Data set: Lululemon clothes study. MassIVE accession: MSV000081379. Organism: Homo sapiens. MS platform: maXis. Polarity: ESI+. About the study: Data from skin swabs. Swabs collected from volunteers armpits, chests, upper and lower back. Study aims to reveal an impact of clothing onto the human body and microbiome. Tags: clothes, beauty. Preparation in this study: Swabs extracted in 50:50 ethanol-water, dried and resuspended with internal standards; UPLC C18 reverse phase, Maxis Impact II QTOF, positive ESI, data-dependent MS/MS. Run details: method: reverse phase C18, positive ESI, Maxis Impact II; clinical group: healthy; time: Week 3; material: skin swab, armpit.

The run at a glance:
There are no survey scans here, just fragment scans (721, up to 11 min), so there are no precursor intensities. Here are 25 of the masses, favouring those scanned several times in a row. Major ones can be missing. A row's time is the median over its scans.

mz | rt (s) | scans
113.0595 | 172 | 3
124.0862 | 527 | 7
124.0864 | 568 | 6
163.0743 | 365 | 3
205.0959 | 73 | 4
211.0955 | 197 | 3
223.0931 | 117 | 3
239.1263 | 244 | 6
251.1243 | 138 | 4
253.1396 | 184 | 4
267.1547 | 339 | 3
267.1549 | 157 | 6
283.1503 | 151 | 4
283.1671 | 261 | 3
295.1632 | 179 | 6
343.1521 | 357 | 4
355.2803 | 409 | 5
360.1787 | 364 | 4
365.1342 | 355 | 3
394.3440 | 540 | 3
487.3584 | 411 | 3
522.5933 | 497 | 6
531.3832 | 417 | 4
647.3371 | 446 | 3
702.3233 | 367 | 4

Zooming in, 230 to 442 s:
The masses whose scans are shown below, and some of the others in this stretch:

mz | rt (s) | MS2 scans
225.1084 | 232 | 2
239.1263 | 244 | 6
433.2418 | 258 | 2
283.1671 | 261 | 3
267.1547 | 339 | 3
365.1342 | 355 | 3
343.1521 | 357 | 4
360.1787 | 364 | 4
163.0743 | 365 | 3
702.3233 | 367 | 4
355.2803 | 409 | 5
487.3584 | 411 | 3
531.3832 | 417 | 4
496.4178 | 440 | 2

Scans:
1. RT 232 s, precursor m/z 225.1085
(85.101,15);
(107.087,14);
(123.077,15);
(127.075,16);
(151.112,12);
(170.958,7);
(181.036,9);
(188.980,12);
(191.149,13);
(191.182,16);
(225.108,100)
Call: Composition C10H18NaO4+; not identified further. Another ion of the same compound would help confirm this. Estimated probability 0.95.
Peak formulas, by exact mass: m/z 225.108 C10H18NaO4+ (precursor); m/z 151.112 C10H15O+; m/z 127.075 C7H11O2+ loss of C3H7NaO2; m/z 123.077 C6H12NaO+; m/z 107.087 C8H11+; m/z 85.101 C6H13+

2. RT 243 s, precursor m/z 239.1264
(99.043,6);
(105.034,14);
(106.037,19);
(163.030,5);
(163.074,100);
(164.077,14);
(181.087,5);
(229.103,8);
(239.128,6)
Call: C13H19O4+; most likely C13H18O4 as [M+H]+. No structure assigned. Estimated probability 0.97. Likely class: Benzene and substituted derivatives.
Peak formulas, by exact mass: m/z 239.128 C13H19O4+ (precursor); m/z 181.087 C10H13O3+ loss of C3H6O; m/z 163.074 C10H11O2+ loss of C3H8O2; m/z 105.034 C7H5O+; m/z 99.043 C5H7O2+

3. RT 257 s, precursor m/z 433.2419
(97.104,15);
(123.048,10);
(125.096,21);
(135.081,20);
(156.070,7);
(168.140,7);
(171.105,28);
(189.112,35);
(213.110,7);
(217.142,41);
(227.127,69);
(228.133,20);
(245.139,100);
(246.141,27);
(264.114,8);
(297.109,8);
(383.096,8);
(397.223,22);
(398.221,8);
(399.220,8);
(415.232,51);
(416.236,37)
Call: Tentative composition C21H37O9+.
Peak formulas, by exact mass: m/z 415.232 C21H35O8+ loss of H2O; m/z 397.223 C21H33O7+ loss of 2 H2O; m/z 245.139 C12H21O5+; m/z 227.127 C12H19O4+; m/z 217.142 C11H21O4+; m/z 189.112 C9H17O4+; m/z 135.081 C9H11O+; m/z 125.096 C8H13O+

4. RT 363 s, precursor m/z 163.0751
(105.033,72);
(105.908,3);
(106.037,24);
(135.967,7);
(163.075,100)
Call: Composition C10H11O2+; not identified further. Possibly formed in the source. Estimated probability 0.93.
Peak formulas, by exact mass: m/z 163.075 C10H11O2+ (precursor); m/z 105.033 C7H5O+ loss of C3H6O

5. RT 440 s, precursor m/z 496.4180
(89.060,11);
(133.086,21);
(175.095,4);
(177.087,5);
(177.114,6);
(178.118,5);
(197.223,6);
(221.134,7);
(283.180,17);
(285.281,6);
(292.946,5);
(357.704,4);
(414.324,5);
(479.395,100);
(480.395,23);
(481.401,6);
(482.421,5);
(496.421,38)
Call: Composition C26H58NO7+; not identified further. Estimated probability 0.97. Likely class: Organooxygen compounds.
Peak formulas, by exact mass: m/z 496.421 C26H58NO7+ (precursor); m/z 480.395 C25H54NO7+ loss of CH4; m/z 479.395 C26H55O7+ loss of NH3; m/z 175.095 C8H15O4+

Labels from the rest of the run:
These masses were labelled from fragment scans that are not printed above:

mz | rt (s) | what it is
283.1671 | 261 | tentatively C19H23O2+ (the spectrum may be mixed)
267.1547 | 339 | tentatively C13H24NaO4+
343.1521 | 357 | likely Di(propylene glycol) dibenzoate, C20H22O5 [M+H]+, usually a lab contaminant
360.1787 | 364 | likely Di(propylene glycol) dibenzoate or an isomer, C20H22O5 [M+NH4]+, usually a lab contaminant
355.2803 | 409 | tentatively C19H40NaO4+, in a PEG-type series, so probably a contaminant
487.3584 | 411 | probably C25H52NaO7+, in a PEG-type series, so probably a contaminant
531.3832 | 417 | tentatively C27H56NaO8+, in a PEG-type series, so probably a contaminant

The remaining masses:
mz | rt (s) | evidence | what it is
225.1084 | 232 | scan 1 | probably C10H18NaO4+
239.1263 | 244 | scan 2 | probably C13H18O4 [M+H]+
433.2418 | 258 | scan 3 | tentatively C21H37O9+
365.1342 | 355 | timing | probably [M+Na]+ of the molecule that gives 343.1521 (likely Di(propylene glycol) dibenzoate), usually a lab contaminant
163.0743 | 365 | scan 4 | C10H11O2+
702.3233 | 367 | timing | probably [2M+NH4]+ of the molecule that gives 360.1787 (likely Di(propylene glycol) dibenzoate or an isomer), usually a lab contaminant
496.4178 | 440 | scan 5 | C26H58NO7+, in a PEG-type series, so probably a contaminant

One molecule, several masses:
- At 357 s, 2 masses probably come from one molecule, likely Di(propylene glycol) dibenzoate (C20H22O5), usually a lab contaminant: 343.1521 [M+H]+ and 365.1342 [M+Na]+.
- At 364 s, 2 masses probably come from one molecule, likely Di(propylene glycol) dibenzoate or an isomer (C20H22O5), usually a lab contaminant: 360.1787 [M+NH4]+ and 702.3233 [2M+NH4]+.